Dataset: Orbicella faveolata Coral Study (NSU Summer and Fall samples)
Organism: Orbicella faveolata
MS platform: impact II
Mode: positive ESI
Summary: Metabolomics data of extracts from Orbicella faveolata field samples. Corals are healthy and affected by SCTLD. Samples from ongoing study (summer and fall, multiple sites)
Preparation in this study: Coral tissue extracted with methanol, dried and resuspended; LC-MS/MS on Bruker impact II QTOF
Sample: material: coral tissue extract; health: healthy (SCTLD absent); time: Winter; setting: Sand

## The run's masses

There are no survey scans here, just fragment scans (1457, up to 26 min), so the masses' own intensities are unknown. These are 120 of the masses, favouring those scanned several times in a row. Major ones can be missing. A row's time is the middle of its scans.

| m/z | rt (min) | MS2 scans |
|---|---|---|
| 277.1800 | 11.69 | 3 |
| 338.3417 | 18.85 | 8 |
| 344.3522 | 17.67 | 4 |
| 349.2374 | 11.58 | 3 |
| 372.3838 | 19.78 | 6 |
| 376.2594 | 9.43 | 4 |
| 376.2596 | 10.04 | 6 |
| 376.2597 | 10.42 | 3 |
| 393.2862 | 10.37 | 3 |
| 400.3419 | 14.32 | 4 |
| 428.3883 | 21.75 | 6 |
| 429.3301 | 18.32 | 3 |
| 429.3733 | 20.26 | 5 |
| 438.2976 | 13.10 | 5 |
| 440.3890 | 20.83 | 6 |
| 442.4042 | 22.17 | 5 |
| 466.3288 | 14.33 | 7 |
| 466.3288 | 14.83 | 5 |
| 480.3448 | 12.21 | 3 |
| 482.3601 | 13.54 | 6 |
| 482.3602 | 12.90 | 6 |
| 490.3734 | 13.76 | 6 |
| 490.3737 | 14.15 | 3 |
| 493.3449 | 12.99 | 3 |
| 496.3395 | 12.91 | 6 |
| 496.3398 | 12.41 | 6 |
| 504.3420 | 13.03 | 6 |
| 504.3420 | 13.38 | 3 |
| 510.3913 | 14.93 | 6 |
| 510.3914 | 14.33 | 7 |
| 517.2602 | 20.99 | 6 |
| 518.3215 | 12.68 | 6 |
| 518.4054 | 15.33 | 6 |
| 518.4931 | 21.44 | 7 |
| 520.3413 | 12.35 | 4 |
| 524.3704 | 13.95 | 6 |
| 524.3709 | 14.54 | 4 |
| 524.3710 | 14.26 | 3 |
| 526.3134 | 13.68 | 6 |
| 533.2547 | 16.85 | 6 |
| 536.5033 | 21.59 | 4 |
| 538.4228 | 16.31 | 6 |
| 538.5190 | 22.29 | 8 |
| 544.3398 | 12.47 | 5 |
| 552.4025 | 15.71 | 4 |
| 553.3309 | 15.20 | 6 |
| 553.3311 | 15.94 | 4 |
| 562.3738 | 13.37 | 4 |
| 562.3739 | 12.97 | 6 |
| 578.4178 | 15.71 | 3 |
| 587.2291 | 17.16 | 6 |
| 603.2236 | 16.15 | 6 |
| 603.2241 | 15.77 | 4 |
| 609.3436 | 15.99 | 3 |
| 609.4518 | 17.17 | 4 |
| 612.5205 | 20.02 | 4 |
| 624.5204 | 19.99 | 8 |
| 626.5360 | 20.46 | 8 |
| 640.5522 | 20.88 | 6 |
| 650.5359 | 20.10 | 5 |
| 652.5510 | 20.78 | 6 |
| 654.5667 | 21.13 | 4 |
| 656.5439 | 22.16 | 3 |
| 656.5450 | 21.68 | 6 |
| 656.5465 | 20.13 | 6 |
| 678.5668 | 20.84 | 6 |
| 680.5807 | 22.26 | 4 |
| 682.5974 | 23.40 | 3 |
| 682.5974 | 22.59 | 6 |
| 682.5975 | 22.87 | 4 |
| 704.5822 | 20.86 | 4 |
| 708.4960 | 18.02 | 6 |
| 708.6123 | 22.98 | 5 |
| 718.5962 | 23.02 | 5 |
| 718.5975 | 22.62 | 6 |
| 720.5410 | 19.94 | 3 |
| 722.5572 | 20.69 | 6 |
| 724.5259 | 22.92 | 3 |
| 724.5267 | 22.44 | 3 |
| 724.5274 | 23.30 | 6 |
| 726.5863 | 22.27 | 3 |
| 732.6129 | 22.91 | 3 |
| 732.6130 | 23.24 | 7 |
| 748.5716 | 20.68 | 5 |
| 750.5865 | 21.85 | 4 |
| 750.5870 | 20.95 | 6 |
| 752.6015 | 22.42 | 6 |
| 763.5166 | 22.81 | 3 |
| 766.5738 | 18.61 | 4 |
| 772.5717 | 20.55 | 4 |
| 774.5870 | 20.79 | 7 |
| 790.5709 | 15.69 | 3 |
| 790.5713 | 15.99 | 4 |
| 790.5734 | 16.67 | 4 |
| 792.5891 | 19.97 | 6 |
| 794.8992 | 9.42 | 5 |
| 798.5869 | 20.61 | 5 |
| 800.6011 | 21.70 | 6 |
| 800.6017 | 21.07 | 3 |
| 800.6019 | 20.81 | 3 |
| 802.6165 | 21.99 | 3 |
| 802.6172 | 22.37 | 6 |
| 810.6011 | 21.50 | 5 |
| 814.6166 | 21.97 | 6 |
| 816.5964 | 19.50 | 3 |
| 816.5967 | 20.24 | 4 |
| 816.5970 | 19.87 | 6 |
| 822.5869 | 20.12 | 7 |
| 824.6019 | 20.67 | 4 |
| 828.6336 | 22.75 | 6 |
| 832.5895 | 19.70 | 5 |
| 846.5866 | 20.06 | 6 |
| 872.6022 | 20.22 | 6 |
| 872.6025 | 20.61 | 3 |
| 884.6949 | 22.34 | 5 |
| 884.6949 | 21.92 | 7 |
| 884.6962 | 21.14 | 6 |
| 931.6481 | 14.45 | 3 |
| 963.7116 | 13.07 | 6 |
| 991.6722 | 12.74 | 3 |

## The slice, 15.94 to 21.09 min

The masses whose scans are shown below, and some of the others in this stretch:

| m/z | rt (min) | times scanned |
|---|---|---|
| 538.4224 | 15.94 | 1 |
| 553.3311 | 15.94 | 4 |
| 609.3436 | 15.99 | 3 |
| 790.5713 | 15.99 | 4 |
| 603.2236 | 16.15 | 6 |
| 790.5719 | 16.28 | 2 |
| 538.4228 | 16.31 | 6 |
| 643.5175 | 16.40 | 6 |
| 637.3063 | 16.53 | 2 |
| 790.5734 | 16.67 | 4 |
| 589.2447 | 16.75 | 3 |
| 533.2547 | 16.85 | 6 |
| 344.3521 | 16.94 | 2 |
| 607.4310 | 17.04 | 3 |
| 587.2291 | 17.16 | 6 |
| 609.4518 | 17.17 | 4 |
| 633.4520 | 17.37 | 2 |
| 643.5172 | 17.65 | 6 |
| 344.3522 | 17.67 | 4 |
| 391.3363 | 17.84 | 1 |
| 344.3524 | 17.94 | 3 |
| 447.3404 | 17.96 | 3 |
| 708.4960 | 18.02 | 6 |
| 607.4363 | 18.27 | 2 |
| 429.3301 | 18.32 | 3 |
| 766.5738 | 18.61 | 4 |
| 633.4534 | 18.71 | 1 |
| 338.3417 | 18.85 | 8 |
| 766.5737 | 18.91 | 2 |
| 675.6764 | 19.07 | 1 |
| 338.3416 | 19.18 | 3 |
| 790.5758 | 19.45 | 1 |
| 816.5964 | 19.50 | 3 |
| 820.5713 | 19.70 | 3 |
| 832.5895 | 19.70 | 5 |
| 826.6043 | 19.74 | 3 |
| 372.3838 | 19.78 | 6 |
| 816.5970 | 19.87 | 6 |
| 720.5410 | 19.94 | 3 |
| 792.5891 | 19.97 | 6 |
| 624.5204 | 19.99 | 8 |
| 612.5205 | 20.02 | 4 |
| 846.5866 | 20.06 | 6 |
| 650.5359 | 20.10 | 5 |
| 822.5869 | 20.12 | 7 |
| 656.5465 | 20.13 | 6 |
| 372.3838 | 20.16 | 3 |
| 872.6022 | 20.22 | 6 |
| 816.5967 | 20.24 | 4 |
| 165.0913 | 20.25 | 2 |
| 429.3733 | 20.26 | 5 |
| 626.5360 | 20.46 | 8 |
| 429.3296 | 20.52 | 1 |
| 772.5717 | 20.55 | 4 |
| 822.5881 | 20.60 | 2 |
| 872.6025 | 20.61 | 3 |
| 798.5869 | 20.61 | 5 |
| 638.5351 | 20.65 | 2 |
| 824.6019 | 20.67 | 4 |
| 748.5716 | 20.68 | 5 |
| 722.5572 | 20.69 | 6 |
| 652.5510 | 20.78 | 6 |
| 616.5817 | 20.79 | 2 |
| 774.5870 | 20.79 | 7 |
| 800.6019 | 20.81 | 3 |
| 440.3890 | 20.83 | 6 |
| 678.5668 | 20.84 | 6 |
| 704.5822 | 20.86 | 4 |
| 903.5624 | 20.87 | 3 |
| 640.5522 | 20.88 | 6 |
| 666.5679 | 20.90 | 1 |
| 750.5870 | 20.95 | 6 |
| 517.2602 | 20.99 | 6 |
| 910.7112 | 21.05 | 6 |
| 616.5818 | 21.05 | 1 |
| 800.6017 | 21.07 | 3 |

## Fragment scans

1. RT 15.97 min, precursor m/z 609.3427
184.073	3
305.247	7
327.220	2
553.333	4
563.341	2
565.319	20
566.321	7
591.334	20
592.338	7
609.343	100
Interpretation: Precursor loses H2O to 591.334.

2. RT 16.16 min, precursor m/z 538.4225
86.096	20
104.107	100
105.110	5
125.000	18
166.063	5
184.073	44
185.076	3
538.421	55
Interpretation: C28H61NO6P+; most likely C28H60NO6P as [M+H]+. No structure assigned. Confidence 0.87. Likely class: Glycerophospholipids.
Peaks:
538.421: C28H61NO6P+ precursor
166.063: C5H13NO3P+
125.000: C2H6O4P+
104.107: C5H14NO+
86.096: C5H12N+

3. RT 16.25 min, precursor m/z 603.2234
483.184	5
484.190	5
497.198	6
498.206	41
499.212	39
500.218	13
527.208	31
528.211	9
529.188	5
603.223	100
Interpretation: Ion formula probably C35H31N4O6+. Confidence 0.57.
Peaks:
603.223: C35H31N4O6+ precursor
527.208: C33H27N4O3+ loss of C2H4O3
498.206: C34H28NO3+
484.190: C33H26NO3+
483.184: C33H25NO3+•
Structure candidates for C35H30N4O6 [M+H]+, most likely first:
C=CC1=C(C)C2=NC1=CC1=C(C)C3=C(O)C(O)(C(=O)OC)C(=C4N=C(C=c5[nH]c(c(C=C)c5C)=C2)C(C)=C4C=CC(=O)O)C3=N1, p=46%
none of these, p=54%

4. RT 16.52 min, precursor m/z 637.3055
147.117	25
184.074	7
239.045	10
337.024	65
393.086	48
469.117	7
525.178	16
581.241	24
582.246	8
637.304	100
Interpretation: Tentatively CC(C)(C)c1ccc(OP2(=O)OCC3(CO2)COP(=O)(Oc2ccc(C(C)(C)C)cc2C(C)(C)C)OC3)c(C(C)(C)C)c1 (C33H50O8P2, [M+H]+). Confidence 0.62.
Peaks:
637.304: C33H51O8P2+ precursor
525.178: C25H35O8P2+
469.117: C21H27O8P2+
393.086: C15H23O8P2+
337.024: C11H15O8P2+
239.045: C4H17O7P2+
147.117: C11H15+
Structure candidates for C33H50O8P2 [M+H]+, most likely first:
CC(C)(C)c1ccc(OP2(=O)OCC3(CO2)COP(=O)(Oc2ccc(C(C)(C)C)cc2C(C)(C)C)OC3)c(C(C)(C)C)c1, p=62%
none of these, p=38%

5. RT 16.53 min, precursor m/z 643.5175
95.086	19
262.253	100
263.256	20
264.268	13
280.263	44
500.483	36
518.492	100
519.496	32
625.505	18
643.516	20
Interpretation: [M+H]+ of C36H71N2O5P; a weak lead is CCCCCCCCCC=CCCC=CC(O)C(COP(=O)(O)CCN)NC(=O)CCCCCCCCCCCCCCC or something close to it. Confidence 0.64.
Peaks:
643.516: C36H72N2O5P+ precursor
625.505: C36H70N2O4P+ loss of H2O
518.492: C34H64NO2+
500.483: C34H62NO+
280.263: C18H34NO+
264.268: C18H34N+
262.253: C18H32N+
95.086: C7H11+

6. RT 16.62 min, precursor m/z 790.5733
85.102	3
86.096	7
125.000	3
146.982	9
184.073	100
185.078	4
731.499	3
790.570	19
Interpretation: Ion formula probably C44H82NNaO7P+. Confidence 0.74. Likely class: Glycerophospholipids.
Peaks:
790.570: C44H82NNaO7P+ precursor
146.982: C2H5NaO4P+
86.096: C5H12N+

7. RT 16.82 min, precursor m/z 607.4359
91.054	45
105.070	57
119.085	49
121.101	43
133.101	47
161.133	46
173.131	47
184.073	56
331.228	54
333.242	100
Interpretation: Formula candidates: C39H59O5+ 0.55. The first would be C39H58O5 as [M+H]+. Assuming C39H59O5+: peaks explained: 333.242 C21H33O3+, 161.133 C12H17+, 133.101 C10H13+, 121.101 C9H13+, 119.085 C9H11+, 105.070 C8H9+, 91.054 C7H7+.

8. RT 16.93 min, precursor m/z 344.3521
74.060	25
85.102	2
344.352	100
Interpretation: C21H46NO2+; most likely C21H45NO2 as [M+H]+. No structure assigned. Confidence 0.99.
Peaks:
344.352: C21H46NO2+ precursor
85.102: C6H13+
74.060: C3H8NO+
Structure candidates for C21H45NO2 [M+H]+, most likely first:
1-amino-3-octadecoxypropan-2-ol, CCCCCCCCCCCCCCCCCCOCC(O)CN, p=11%
2-amino-3-octadecoxypropan-1-ol, CCCCCCCCCCCCCCCCCCOCC(N)CO, p=4%
none of these, p=85%

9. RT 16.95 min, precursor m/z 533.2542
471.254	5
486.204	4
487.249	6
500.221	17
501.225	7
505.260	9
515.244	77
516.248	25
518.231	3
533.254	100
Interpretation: C33H33N4O3+; most likely C33H32N4O3 as [M+H]+. No structure assigned. Confidence 0.77. Likely class: Tetrapyrroles and derivatives.
Peaks:
533.254: C33H33N4O3+ precursor
515.244: C33H31N4O2+ loss of H2O
505.260: C32H33N4O2+ loss of CO
500.221: C32H28N4O2+•
487.249: C32H31N4O+ loss of CH2O2
471.254: C32H31N4+ loss of CH2O3

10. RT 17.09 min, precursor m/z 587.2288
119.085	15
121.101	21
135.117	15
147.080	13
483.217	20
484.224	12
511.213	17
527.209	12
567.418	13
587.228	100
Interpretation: Ion formula probably C35H31N4O5+. This scan alone may not settle the call. Confidence 0.73.
Peaks:
587.228: C35H31N4O5+ precursor
511.213: C33H27N4O2+ loss of C2H4O3
147.080: C10H11O+
135.117: C10H15+
121.101: C9H13+
119.085: C9H11+
Structure candidates for C35H30N4O5 [M+H]+, most likely first:
C=CC1=C(C)c2cc3[nH]c(c(C=CC(=O)O)c3C)c3c4nc(cc5[nH]c(cc1n2)c(C)c5C=C)C(C)=C4C(=O)C3C(=O)OC, p=27%
none of these, p=73%

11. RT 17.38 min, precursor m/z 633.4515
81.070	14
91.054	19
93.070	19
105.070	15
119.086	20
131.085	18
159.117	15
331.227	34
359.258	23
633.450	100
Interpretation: Ion formula probably C41H61O5+.
Peaks:
633.450: C41H61O5+ precursor
359.258: C23H35O3+
331.227: C21H31O3+
159.117: C12H15+
131.085: C10H11+
119.086: C9H11+
105.070: C8H9+
93.070: C7H9+
91.054: C7H7+
81.070: C6H9+

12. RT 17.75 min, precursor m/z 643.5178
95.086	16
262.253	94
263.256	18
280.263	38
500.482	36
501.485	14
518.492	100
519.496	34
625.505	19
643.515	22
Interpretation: Ion formula probably C36H72N2O5P+. Confidence 0.73.
Peaks:
643.515: C36H72N2O5P+ precursor
625.505: C36H70N2O4P+ loss of H2O
518.492: C34H64NO2+
500.482: C34H62NO+
280.263: C18H34NO+
262.253: C18H32N+
95.086: C7H11+
Structure candidates for C36H71N2O5P [M+H]+, most likely first:
CCCCCCCCCC=CCCC=CC(O)C(COP(=O)(O)CCN)NC(=O)CCCCCCCCCCCCCCC, p=57%
none of these, p=43%

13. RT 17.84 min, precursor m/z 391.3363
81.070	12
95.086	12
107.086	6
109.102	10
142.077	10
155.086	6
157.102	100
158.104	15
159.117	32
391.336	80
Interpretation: Ion formula probably C29H43+. Another ion of the same compound would help confirm this. Confidence 0.55.
Peaks:
391.336: C29H43+ precursor
159.117: C12H15+
157.102: C12H13+
155.086: C12H11+
142.077: C11H10+•
109.102: C8H13+
107.086: C8H11+
95.086: C7H11+
81.070: C6H9+

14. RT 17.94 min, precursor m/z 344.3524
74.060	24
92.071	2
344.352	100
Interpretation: C21H46NO2+; most likely C21H45NO2 as [M+H]+. No structure assigned. Confidence 0.99.
Peaks:
344.352: C21H46NO2+ precursor
92.071: C3H10NO2+
74.060: C3H8NO+
Structure candidates for C21H45NO2 [M+H]+, most likely first:
1-amino-3-octadecoxypropan-2-ol, CCCCCCCCCCCCCCCCCCOCC(O)CN, p=11%
2-amino-3-octadecoxypropan-1-ol, CCCCCCCCCCCCCCCCCCOCC(N)CO, p=4%
none of these, p=85%

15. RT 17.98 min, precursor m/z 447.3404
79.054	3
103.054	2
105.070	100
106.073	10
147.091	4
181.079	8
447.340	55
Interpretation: Formula candidates: C27H47N2OS+ 0.16. Fragments with one fitting formula: 105.070 C8H9+.

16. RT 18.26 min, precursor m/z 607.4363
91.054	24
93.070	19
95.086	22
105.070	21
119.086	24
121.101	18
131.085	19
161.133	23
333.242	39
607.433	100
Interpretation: Formula candidates: C39H59O5+ 0.36. Fragments with one fitting formula: 161.133 C12H17+, 131.085 C10H11+, 121.101 C9H13+, 119.086 C9H11+, 105.070 C8H9+, 95.086 C7H11+, 93.070 C7H9+, 91.054 C7H7+. Often a marker: 91.054 (benzyl or tropylium); isomers are possible.

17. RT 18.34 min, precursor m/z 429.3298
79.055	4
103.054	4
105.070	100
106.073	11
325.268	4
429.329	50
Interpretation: Formula candidates: C27H45N2S+ 0.23. Fragments with one fitting formula: 105.070 C8H9+.

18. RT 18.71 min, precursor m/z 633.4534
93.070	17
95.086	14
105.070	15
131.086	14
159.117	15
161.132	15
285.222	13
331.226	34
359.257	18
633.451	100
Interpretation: Fragments with one fitting formula: 161.132 C12H17+, 159.117 C12H15+, 131.086 C10H11+, 105.070 C8H9+, 95.086 C7H11+, 93.070 C7H9+.

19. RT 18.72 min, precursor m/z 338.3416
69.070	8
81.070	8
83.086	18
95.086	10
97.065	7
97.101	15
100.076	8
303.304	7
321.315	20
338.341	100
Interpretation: C22H44NO+; most likely C22H43NO as [M+H]+. No structure assigned. Confidence 0.96.
Peaks:
338.341: C22H44NO+ precursor
321.315: C22H41O+ loss of NH3
303.304: C22H39+ loss of H2O + NH3
100.076: C5H10NO+
97.101: C7H13+
97.065: C6H9O+
95.086: C7H11+
83.086: C6H11+
81.070: C6H9+
69.070: C5H9+

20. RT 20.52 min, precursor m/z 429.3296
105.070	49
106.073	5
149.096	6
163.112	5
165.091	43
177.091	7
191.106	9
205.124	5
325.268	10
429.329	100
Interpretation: Fragments with one fitting formula: 165.091 C10H13O2+, 163.112 C11H15O+, 149.096 C10H13O+, 105.070 C8H9+.

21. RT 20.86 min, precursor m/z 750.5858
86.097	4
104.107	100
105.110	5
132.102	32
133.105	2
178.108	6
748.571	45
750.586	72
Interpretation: C44H80NO8+; most likely C44H79NO8 as [M+H]+. No structure assigned. Confidence 0.84.
Peaks:
750.586: C44H80NO8+ precursor
178.108: C7H16NO4+
132.102: C6H14NO2+
104.107: C5H14NO+

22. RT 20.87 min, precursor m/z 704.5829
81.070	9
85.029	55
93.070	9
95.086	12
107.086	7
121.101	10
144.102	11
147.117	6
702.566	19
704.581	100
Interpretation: Formula candidates: C43H78NO6+ 0.66. Assuming C43H78NO6+: assigned ions: 147.117 C11H15+, 121.101 C9H13+, 107.086 C8H11+, 95.086 C7H11+, 93.070 C7H9+, 85.029 C4H5O2+, 81.070 C6H9+.

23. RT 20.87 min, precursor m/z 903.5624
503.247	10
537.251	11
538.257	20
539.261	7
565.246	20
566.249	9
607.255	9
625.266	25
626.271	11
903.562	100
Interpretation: [M+H]+ of C55H74N4O7; a weak lead is C=Cc1c(C)c2cc3nc(c4c5nc(cc6[nH]c(cc1[nH]2)c(C)c6CC)C(C)=C5C(=O)OC4(O)C(=O)OC)C(CCC(=O)OCC=C(C)CCCC(C)CCCC(C)CCCC(C)C)C3C or something close to it. Confidence 0.54. Likely class: Tetrapyrroles and derivatives.
Peaks:
903.562: C55H75N4O7+ precursor
625.266: C35H37N4O7+
607.255: C35H35N4O6+
503.247: C34H33NO3+•

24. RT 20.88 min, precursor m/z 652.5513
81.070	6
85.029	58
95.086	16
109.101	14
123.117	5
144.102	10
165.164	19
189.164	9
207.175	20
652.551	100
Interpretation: C39H74NO6+; most likely C39H74NO6 as [M]+. No structure assigned. This scan alone may not settle the call. Confidence 0.71.
Peaks:
652.551: C39H74NO6+ precursor
207.175: C14H23O+
189.164: C14H21+
165.164: C12H21+
144.102: C7H14NO2+
123.117: C9H15+
109.101: C8H13+
95.086: C7H11+
85.029: C4H5O2+
81.070: C6H9+

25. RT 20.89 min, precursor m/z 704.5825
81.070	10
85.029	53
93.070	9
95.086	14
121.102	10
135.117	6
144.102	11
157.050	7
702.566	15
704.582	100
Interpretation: Formula candidates: C43H78NO6+ 0.85. Assuming C43H78NO6+: assigned product ions: 157.050 C7H9O4+, 135.117 C10H15+, 121.102 C9H13+, 95.086 C7H11+, 93.070 C7H9+, 85.029 C4H5O2+, 81.070 C6H9+.

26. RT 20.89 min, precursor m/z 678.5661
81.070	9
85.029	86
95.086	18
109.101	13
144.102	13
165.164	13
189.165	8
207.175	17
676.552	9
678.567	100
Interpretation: C41H76NO6+; most likely C41H76NO6 as [M]+. No structure assigned. This scan alone may not settle the call. Confidence 0.74.
Peaks:
678.567: C41H76NO6+ precursor
207.175: C14H23O+
189.165: C14H21+
165.164: C12H21+
144.102: C7H14NO2+
109.101: C8H13+
95.086: C7H11+
85.029: C4H5O2+
81.070: C6H9+

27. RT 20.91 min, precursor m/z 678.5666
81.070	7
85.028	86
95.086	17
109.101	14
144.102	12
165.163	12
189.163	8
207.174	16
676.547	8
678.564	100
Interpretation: C41H76NO6+; most likely C41H76NO6 as [M]+. No structure assigned. This scan alone may not settle the call. Confidence 0.74.
Peaks:
678.564: C41H76NO6+ precursor
207.174: C14H23O+
189.163: C14H21+
165.163: C12H21+
144.102: C7H14NO2+
109.101: C8H13+
95.086: C7H11+
85.028: C4H5O2+
81.070: C6H9+

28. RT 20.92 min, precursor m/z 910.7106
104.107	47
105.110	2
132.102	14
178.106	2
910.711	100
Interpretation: Ion formula probably C56H96NO8+.
Peaks:
910.711: C56H96NO8+ precursor
132.102: C6H14NO2+
104.107: C5H14NO+

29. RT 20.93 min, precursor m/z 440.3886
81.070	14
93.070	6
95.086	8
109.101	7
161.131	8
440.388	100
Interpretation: Composition C30H50NO+; not identified further. This scan alone may not settle the call. Confidence 0.97.
Peaks:
440.388: C30H50NO+ precursor
109.101: C8H13+
95.086: C7H11+
93.070: C7H9+
81.070: C6H9+

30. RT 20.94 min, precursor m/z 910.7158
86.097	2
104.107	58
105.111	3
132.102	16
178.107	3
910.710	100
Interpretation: Ion formula probably C56H96NO8+.
Peaks:
910.710: C56H96NO8+ precursor
178.107: C7H16NO4+
132.102: C6H14NO2+
104.107: C5H14NO+

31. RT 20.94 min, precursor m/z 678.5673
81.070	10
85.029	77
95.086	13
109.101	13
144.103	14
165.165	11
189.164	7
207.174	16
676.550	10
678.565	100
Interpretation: Ion formula probably C41H76NO6+. This scan alone may not settle the call. Confidence 0.72.
Peaks:
678.565: C41H76NO6+ precursor
207.174: C14H23O+
189.164: C14H21+
144.103: C7H14NO2+
109.101: C8H13+
95.086: C7H11+
85.029: C4H5O2+
81.070: C6H9+

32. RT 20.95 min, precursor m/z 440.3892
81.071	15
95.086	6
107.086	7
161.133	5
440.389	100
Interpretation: Composition C30H50NO+; not identified further. This scan alone may not settle the call. Confidence 0.91.
Peaks:
440.389: C30H50NO+ precursor
161.133: C12H17+
107.086: C8H11+
95.086: C7H11+
81.071: C6H9+

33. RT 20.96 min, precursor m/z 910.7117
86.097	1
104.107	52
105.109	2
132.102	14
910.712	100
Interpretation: Ion formula probably C56H96NO8+.
Peaks:
910.712: C56H96NO8+ precursor
132.102: C6H14NO2+
104.107: C5H14NO+

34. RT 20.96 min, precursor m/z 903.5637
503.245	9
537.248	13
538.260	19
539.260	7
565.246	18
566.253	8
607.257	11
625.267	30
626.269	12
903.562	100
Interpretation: [M+H]+ of C55H74N4O7; a weak lead is C=Cc1c(C)c2cc3nc(c4c5nc(cc6[nH]c(cc1[nH]2)c(C)c6CC)C(C)=C5C(=O)OC4(O)C(=O)OC)C(CCC(=O)OCC=C(C)CCCC(C)CCCC(C)CCCC(C)C)C3C or something close to it. Confidence 0.60. Likely class: Tetrapyrroles and derivatives.
Peaks:
903.562: C55H75N4O7+ precursor
625.267: C35H37N4O7+
566.253: C35H36NO6+
538.260: C34H36NO5+
537.248: C32H33N4O4+

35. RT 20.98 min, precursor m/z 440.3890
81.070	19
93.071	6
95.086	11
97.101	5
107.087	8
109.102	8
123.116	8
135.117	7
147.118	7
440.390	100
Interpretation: Composition C30H50NO+; not identified further. This scan alone may not settle the call. Confidence 0.92.
Peaks:
440.390: C30H50NO+ precursor
135.117: C10H15+
123.116: C9H15+
109.102: C8H13+
97.101: C7H13+
95.086: C7H11+
81.070: C6H9+

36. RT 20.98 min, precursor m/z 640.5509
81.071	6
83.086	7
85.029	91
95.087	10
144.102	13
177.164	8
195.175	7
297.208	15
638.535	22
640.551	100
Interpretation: Formula candidates: C38H74NO6+ 0.89. Assuming C38H74NO6+: fragment formulas: 195.175 C13H23O+, 177.164 C13H21+, 85.029 C4H5O2+, 83.086 C6H11+, 81.071 C6H9+.

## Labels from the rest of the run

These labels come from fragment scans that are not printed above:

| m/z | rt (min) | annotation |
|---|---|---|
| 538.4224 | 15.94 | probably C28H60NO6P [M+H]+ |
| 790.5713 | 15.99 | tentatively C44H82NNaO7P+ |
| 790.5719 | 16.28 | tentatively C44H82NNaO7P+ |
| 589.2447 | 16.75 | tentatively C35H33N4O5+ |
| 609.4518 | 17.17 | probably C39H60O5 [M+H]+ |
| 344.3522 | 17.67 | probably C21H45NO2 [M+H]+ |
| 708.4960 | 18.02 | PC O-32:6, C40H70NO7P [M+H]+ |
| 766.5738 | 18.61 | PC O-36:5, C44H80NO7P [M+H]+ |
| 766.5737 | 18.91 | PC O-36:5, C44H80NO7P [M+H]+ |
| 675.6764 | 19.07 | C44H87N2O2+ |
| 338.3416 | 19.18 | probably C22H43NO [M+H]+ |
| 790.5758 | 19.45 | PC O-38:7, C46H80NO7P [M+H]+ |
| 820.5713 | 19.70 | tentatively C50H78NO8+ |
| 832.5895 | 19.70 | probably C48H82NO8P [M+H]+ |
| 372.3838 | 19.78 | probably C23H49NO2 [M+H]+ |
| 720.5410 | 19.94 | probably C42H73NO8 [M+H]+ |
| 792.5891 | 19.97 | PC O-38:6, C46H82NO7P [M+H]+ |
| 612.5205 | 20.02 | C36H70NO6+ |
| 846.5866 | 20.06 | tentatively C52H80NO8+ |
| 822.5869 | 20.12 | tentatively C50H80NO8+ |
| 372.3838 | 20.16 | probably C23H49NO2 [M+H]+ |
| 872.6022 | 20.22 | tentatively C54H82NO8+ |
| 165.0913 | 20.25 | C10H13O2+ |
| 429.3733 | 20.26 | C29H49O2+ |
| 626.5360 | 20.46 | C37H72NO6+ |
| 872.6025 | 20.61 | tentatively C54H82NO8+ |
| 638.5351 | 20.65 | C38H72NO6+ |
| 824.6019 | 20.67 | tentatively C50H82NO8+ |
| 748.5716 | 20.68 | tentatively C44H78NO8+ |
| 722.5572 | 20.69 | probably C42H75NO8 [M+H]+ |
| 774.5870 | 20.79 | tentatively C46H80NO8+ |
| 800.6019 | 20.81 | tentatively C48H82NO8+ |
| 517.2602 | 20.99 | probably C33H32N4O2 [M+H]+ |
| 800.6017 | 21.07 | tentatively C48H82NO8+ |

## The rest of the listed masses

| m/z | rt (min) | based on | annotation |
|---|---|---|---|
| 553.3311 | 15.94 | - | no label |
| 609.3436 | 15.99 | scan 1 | no label |
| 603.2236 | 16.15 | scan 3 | tentatively C35H31N4O6+ |
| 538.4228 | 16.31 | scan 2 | probably C28H60NO6P [M+H]+ |
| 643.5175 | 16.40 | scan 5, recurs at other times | tentatively CCCCCCCCCC=CCCC=CC(O)C(COP(=O)(O)CCN)NC(=O)CCCCCCCCCCCCCCC or an isomer, C36H71N2O5P [M+H]+ (perhaps background, or a peak's tail) |
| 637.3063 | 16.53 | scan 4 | tentatively CC(C)(C)c1ccc(OP2(=O)OCC3(CO2)COP(=O)(Oc2ccc(C(C)(C)C)cc2C(C)(C)C)OC3)c(C(C)(C)C)c1, C33H50O8P2 [M+H]+, usually a lab contaminant |
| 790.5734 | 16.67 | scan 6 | tentatively C44H82NNaO7P+ |
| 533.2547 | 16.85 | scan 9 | probably C33H32N4O3 [M+H]+ |
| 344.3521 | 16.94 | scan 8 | probably C21H45NO2 [M+H]+ |
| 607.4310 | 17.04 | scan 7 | no label |
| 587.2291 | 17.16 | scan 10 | tentatively C35H31N4O5+ |
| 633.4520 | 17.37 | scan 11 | tentatively C41H61O5+ |
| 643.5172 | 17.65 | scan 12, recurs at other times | tentatively C36H72N2O5P+ (perhaps background, or a peak's tail) |
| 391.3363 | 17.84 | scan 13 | tentatively C29H43+ |
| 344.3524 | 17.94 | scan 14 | probably C21H45NO2 [M+H]+ |
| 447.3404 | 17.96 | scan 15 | no label |
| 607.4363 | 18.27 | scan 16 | no label |
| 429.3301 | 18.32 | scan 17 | no label |
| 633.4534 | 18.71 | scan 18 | no label |
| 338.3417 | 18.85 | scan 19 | probably C22H43NO [M+H]+ |
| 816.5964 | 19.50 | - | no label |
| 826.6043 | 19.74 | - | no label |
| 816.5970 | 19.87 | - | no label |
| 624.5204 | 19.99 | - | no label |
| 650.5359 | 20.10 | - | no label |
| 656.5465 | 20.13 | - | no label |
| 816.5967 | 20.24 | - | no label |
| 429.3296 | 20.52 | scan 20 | no label |
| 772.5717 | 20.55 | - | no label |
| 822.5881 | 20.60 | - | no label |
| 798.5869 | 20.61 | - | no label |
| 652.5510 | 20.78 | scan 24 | probably C39H74NO6 [M]+ |
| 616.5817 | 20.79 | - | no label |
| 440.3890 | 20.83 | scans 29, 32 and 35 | probably C30H50NO+ |
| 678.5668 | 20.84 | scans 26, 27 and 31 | probably C41H76NO6 [M]+ |
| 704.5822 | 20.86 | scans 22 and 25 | no label |
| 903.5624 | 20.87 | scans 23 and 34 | tentatively C=Cc1c(C)c2cc3nc(c4c5nc(cc6[nH]c(cc1[nH]2)c(C)c6CC)C(C)=C5C(=O)OC4(O)C(=O)OC)C(CCC(=O)OCC=C(C)CCCC(C)CCCC(C)CCCC(C)C)C3C or an isomer, C55H74N4O7 [M+H]+ |
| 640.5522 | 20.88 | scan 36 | no label |
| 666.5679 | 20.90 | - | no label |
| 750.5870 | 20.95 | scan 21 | probably C44H79NO8 [M+H]+ |
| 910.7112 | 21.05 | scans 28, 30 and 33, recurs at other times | tentatively C56H96NO8+ (perhaps background, or a peak's tail) |
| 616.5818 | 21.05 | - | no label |